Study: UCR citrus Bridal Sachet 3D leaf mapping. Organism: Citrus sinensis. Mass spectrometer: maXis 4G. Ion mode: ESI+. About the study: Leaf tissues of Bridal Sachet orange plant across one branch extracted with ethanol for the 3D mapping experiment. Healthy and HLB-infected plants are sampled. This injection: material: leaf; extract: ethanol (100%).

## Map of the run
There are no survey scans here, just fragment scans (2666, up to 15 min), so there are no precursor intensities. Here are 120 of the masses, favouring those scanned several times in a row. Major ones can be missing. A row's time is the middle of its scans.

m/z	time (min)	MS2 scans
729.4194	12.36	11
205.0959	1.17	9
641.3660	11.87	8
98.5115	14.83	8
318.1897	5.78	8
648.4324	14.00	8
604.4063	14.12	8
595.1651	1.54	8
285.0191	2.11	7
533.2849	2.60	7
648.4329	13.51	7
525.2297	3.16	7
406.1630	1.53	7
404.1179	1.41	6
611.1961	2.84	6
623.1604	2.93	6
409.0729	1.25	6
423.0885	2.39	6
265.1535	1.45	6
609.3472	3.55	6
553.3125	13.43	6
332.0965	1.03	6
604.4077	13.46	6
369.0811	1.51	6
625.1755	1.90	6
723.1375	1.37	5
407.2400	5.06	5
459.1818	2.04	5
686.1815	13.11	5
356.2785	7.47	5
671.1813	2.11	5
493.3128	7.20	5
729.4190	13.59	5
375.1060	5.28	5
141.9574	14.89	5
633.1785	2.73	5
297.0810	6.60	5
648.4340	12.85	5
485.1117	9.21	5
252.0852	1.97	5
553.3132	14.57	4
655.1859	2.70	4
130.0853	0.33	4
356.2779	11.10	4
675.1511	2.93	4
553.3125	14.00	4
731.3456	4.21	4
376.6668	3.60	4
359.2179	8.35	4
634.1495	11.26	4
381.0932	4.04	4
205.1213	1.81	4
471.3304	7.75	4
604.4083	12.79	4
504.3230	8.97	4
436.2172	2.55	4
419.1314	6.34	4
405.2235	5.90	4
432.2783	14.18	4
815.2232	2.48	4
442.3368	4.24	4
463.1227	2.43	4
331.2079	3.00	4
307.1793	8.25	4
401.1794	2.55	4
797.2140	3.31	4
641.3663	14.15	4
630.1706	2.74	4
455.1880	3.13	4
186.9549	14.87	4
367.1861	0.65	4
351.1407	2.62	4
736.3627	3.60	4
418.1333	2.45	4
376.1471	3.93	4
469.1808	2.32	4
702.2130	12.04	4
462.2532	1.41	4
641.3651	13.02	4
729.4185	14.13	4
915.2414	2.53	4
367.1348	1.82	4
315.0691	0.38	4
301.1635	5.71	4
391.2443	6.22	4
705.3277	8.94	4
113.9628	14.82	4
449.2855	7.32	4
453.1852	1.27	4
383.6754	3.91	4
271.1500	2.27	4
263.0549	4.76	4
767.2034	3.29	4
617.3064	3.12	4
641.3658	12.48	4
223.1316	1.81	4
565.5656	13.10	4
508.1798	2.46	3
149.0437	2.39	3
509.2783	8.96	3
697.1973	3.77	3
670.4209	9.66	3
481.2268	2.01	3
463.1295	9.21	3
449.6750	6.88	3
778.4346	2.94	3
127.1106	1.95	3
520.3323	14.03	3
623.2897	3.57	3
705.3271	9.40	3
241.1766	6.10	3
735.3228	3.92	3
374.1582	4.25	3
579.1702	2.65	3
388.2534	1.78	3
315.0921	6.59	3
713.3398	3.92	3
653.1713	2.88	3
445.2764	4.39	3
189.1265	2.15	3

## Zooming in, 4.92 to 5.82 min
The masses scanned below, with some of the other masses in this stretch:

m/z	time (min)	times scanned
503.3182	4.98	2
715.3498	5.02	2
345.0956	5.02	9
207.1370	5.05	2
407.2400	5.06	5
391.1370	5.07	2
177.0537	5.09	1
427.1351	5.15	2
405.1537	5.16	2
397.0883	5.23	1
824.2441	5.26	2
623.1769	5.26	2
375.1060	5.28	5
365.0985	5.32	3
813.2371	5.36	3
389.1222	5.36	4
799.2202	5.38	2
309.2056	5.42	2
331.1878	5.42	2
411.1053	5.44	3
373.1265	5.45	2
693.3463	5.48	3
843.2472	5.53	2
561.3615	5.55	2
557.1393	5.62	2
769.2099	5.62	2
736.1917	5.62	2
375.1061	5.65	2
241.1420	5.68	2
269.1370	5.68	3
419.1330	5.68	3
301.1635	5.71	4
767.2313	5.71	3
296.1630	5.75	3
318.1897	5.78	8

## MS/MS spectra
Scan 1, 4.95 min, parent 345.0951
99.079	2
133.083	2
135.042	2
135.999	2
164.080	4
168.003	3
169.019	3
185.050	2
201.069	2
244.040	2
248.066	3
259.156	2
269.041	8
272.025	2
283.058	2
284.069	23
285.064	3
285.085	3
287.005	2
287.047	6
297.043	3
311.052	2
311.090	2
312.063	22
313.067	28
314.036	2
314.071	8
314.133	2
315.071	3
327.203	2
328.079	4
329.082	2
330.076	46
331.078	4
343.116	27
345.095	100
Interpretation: Ion C18H17O7+, likely [M+H]+ of C18H16O7; structure open. (p = 0.90). Class: Flavonoids.
Fragment ions: 99.079 C6H11O+ | 135.042 C8H7O2+ | 201.069 C16H9+ | 269.041 C15H9O5+ (loss of C3H8O2) | 283.058 C16H11O5+ (loss of C2H6O2) | 311.052 C17H11O6+ | 313.067 C17H13O6+ (loss of CH4O) | 345.095 C18H17O7+ (precursor)

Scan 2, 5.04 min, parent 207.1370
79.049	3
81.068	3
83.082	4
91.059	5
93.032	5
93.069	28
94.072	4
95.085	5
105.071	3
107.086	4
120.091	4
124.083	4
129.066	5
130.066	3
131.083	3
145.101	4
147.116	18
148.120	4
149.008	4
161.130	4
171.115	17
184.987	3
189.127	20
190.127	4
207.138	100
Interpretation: The ion is C13H19O2+. (p = 0.98).
Fragment ions: 81.068 C6H9+ | 93.032 C6H5O+ | 93.069 C7H9+ | 95.085 C7H11+ | 105.071 C8H9+ | 107.086 C8H11+ | 145.101 C11H13+ (loss of C2H6O2) | 147.116 C11H15+ (loss of C2H4O2) | 171.115 C13H15+ (loss of 2 H2O) | 189.127 C13H17O+ (loss of H2O) | 207.138 C13H19O2+ (precursor)
Ranked candidates for C13H18O2 [M+H]+: 9-methyl-12-oxatetracyclo[7.2.1.15,8.01,5]tridecan-13-one, CC12CCC3(CCCC34CCC1C4=O)O2 12% | 8-hydroxy-2,5-dimethyltricyclo[6.3.0.01,5]undec-2-en-4-one, CC1=CC(=O)C2(C)CCC3(O)CCCC132 6% | spiro[adamantane-2,5'-oxolane]-2'-one, O=C1CCC2(O1)C1CC3CC(C1)CC2C3 6% | C=C1CC2CCCC3CCC(=O)OC32C1 4% | none of these 72%

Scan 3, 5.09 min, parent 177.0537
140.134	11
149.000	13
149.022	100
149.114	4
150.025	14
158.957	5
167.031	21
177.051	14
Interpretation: The ion is C10H9O3+. (p = 1.00).
Fragment ions: 149.022 C8H5O3+ (loss of C2H4)
Ranked candidates for C10H10O4 [M+H-H2O]+: Monoethyl phthalate, CCOC(=O)c1ccccc1C(=O)O 35% | none of these 65%

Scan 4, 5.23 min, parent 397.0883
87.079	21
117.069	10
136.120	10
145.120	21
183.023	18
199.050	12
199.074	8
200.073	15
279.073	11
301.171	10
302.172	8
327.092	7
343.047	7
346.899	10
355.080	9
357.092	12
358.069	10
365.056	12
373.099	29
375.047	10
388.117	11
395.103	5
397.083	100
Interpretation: The ion is C19H18NaO8+. Another ion of the same compound would help confirm this.

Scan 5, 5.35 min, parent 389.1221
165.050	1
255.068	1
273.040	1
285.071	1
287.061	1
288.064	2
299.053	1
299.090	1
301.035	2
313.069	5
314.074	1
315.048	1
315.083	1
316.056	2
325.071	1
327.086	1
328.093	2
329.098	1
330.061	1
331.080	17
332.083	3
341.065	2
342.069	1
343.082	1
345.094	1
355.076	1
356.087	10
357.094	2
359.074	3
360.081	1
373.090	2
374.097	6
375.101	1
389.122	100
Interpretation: Tentative: Artemetin (C20H20O8, [M+H]+), COc1ccc(-c2oc3cc(OC)c(OC)c(O)c3c(=O)c2OC)cc1OC, or a close isomer. Compound class: Phenylpropanoids and polyketides > Flavonoids.
Fragment ions: 299.090 C17H15O5+ (loss of C3H6O3) | 313.069 C17H13O6+ (loss of C3H8O2) | 315.083 C17H15O6+ (loss of C3H6O2) | 325.071 C18H13O6+ | 327.086 C18H15O6+ (loss of C2H6O2) | 331.080 C17H15O7+ (loss of C3H6O) | 341.065 C18H13O7+ | 343.082 C18H15O7+ (loss of C2H6O) | 345.094 C18H17O7+ (loss of C2H4O) | 355.076 C19H15O7+ | 359.074 C18H15O8+ (loss of C2H6) | 373.090 C19H17O8+ (loss of CH4) | 389.122 C20H21O8+ (precursor)

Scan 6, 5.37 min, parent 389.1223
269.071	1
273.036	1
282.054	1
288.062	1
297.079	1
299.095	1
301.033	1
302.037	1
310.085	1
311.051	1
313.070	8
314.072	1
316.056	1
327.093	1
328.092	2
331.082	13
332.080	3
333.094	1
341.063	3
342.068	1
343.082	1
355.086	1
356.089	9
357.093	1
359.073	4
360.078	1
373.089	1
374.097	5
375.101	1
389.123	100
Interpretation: [M+H]+ of C20H20O8. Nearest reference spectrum Artemetin, c1(OC)cc(-c2oc3cc(OC)c(OC)c(O)c3c(=O)c2OC)ccc1OC; the fit is partial, so an isomer is as likely. Compound class: Flavonoids.
Fragment ions: 311.051 C17H11O6+ | 313.070 C17H13O6+ (loss of C3H8O2) | 331.082 C17H15O7+ (loss of C3H6O) | 341.063 C18H13O7+ | 343.082 C18H15O7+ (loss of C2H6O) | 359.073 C18H15O8+ (loss of C2H6) | 373.089 C19H17O8+ (loss of CH4) | 389.123 C20H21O8+ (precursor)

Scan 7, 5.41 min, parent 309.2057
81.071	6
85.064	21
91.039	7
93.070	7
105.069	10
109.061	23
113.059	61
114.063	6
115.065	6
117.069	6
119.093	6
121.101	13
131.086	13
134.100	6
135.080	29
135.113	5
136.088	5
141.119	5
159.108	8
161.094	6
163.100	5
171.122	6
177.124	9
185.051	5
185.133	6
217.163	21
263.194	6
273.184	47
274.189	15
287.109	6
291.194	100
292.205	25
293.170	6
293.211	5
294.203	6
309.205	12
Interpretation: Tentative composition C18H29O4+. (p = 0.83).
Fragment ions: 81.071 C6H9+ | 85.064 C5H9O+ | 91.039 C3H7O3+ | 93.070 C7H9+ | 105.069 C8H9+ | 113.059 C6H9O2+ | 117.069 C9H9+ | 121.101 C9H13+ | 131.086 C10H11+ | 135.080 C9H11O+ | 273.184 C18H25O2+ (loss of 2 H2O) | 291.194 C18H27O3+ (loss of H2O) | 309.205 C18H29O4+ (precursor)

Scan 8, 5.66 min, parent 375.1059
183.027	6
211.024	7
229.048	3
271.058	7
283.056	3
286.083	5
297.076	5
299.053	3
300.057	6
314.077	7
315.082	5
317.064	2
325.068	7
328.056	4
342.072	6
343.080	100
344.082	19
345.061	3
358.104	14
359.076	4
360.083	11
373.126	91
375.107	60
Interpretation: Ion C19H19O8+, likely [M+H]+ of C19H18O8; structure open. (p = 0.96). Class: Flavonoids.
Fragment ions: 183.027 C8H7O5+ | 211.024 C9H7O6+ | 271.058 C15H11O5+ | 297.076 C17H13O5+ (loss of C2H6O3) | 325.068 C18H13O6+ | 343.080 C18H15O7+ (loss of CH4O) | 359.076 C18H15O8+ (loss of CH4) | 375.107 C19H19O8+ (precursor)

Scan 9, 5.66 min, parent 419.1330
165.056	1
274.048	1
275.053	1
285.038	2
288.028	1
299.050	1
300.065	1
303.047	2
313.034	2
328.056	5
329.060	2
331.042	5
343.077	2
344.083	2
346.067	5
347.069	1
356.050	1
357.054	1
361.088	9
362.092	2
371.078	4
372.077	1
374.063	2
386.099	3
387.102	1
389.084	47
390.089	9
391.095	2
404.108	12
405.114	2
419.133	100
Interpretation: Neutral formula C21H22O9 ([M+H]+); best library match 5-Hydroxy-3,6,7,8,3',4'-hexamethoxyflavone, SMILES COc1ccc(-c2oc3c(OC)c(OC)c(OC)c(O)c3c(=O)c2OC)cc1OC. Belongs to Flavonoids.
Fragment ions: 165.056 C9H9O3+ | 275.053 C14H11O6+ | 285.038 C15H9O6+ | 303.047 C15H11O7+ | 331.042 C16H11O8+ (loss of C5H12O) | 371.078 C19H15O8+ | 389.084 C19H17O9+ (loss of C2H6) | 419.133 C21H23O9+ (precursor)

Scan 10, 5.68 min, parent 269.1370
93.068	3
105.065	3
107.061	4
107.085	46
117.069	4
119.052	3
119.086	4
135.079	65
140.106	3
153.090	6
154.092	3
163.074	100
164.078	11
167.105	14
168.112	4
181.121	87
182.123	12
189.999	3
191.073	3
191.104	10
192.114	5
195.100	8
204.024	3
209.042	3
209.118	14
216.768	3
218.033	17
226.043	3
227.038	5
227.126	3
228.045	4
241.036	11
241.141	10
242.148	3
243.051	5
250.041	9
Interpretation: The ion is C14H21O5+. (p = 1.00).
Fragment ions: 107.085 C8H11+ | 117.069 C9H9+ | 119.086 C9H11+ | 135.079 C9H11O+ | 153.090 C9H13O2+ | 163.074 C10H11O2+ | 167.105 C10H15O2+ | 181.121 C11H17O2+ (loss of C3H4O3) | 191.104 C12H15O2+ (loss of C2H6O3) | 195.100 C11H15O3+ (loss of C3H6O2) | 209.118 C12H17O3+ (loss of C2H4O2) | 241.141 C13H21O4+ (loss of CO)

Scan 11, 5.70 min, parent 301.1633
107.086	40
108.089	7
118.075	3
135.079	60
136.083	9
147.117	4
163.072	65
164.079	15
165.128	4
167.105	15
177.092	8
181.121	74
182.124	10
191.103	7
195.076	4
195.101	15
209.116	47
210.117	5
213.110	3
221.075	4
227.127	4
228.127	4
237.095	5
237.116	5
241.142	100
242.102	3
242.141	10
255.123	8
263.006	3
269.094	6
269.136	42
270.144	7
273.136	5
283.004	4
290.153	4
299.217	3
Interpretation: Ion C15H25O6+, likely [M+H]+ of C15H24O6; structure open. (p = 0.96).
Fragment ions: 107.086 C8H11+ | 135.079 C9H11O+ | 147.117 C11H15+ | 165.128 C11H17O+ | 167.105 C10H15O2+ | 181.121 C11H17O2+ | 195.101 C11H15O3+ | 209.116 C12H17O3+ (loss of C3H8O3) | 227.127 C12H19O4+ (loss of C3H6O2) | 241.142 C13H21O4+ (loss of C2H4O2) | 255.123 C13H19O5+ (loss of C2H6O) | 269.136 C14H21O5+ (loss of CH4O)

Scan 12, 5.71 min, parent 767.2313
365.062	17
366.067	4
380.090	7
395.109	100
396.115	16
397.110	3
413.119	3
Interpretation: The ion is C40H40NaO14+. (p = 1.00) Class: Flavonoids.

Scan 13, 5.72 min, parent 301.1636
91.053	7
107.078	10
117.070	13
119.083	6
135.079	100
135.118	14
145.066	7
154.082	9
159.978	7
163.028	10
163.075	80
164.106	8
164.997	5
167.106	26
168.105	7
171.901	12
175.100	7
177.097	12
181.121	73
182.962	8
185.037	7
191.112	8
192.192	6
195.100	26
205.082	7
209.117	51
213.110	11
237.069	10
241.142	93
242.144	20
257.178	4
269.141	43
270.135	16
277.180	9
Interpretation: Ion C15H25O6+, likely [M+H]+ of C15H24O6; structure open. (p = 0.93).
Fragment ions: 91.053 C7H7+ | 117.070 C9H9+ | 135.079 C9H11O+ | 135.118 C10H15+ | 145.066 C10H9O+ | 163.075 C10H11O2+ | 167.106 C10H15O2+ | 181.121 C11H17O2+ | 195.100 C11H15O3+ | 209.117 C12H17O3+ (loss of C3H8O3) | 213.110 C11H17O4+ (loss of C4H8O2) | 241.142 C13H21O4+ (loss of C2H4O2)

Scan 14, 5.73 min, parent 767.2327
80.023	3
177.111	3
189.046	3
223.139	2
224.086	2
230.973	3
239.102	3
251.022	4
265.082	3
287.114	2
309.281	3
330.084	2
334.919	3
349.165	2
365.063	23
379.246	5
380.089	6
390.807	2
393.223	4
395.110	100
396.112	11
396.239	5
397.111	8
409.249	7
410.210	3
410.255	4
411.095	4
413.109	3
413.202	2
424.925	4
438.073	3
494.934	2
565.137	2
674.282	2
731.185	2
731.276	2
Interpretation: The ion is C40H40NaO14+. (p = 1.00) Class: Flavonoids.

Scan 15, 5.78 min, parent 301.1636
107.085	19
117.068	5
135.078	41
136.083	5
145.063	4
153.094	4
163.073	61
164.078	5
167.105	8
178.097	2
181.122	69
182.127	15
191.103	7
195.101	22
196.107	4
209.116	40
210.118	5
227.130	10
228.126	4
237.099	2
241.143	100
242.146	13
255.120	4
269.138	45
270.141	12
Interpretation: Ion C15H25O6+, likely [M+H]+ of C15H24O6; structure open. (p = 0.97).
Fragment ions: 107.085 C8H11+ | 117.068 C9H9+ | 135.078 C9H11O+ | 163.073 C10H11O2+ | 167.105 C10H15O2+ | 181.122 C11H17O2+ | 195.101 C11H15O3+ | 209.116 C12H17O3+ (loss of C3H8O3) | 241.143 C13H21O4+ (loss of C2H4O2) | 269.138 C14H21O5+ (loss of CH4O)

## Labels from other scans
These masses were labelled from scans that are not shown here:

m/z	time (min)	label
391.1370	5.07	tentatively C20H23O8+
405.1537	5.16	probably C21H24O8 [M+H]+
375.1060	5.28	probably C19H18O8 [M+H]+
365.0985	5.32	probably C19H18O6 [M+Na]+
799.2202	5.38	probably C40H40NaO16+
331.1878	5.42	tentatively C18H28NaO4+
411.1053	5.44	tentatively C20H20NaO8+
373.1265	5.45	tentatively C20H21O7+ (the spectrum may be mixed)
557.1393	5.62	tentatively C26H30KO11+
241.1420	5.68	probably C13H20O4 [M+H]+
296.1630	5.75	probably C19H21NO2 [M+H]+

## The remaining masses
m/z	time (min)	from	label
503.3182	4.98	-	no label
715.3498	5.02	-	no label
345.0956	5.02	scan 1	probably C18H16O7 [M+H]+
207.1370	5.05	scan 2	C13H19O2+
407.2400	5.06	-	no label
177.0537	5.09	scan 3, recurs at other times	C10H9O3+ (perhaps background, or a peak's tail)
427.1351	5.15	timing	probably [M+Na]+ of the molecule that gives 405.1537 (C21H24O8)
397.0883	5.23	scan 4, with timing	probably [M+Na]+ of the molecule that gives 375.1060 (C19H18O8)
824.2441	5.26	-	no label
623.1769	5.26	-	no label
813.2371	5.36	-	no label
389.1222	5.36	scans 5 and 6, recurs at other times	tentatively Artemetin or an isomer, C20H20O8 [M+H]+ (perhaps background, or a peak's tail)
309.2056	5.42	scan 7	tentatively C18H29O4+
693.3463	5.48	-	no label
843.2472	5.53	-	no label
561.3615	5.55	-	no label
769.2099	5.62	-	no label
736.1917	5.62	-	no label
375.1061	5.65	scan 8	probably C19H18O8 [M+H]+
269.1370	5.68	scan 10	C14H21O5+
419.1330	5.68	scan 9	putatively 5-Hydroxy-3,6,7,8,3',4'-hexamethoxyflavone, C21H22O9 [M+H]+
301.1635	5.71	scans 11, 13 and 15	probably C15H24O6 [M+H]+
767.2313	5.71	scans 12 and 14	C40H40NaO14+
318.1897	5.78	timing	probably [M+NH4]+ of the molecule that gives 301.1635 (C15H24O6)

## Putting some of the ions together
- At 5.16 min, 2 masses probably come from one molecule, C21H24O8: 405.1537 [M+H]+ and 427.1351 [M+Na]+.
- At 5.28 min, 2 masses probably come from one molecule, C19H18O8: 375.1060 [M+H]+ and 397.0883 [M+Na]+.
- At 5.71 min, 2 masses probably come from one molecule, C15H24O6: 301.1635 [M+H]+ and 318.1897 [M+NH4]+.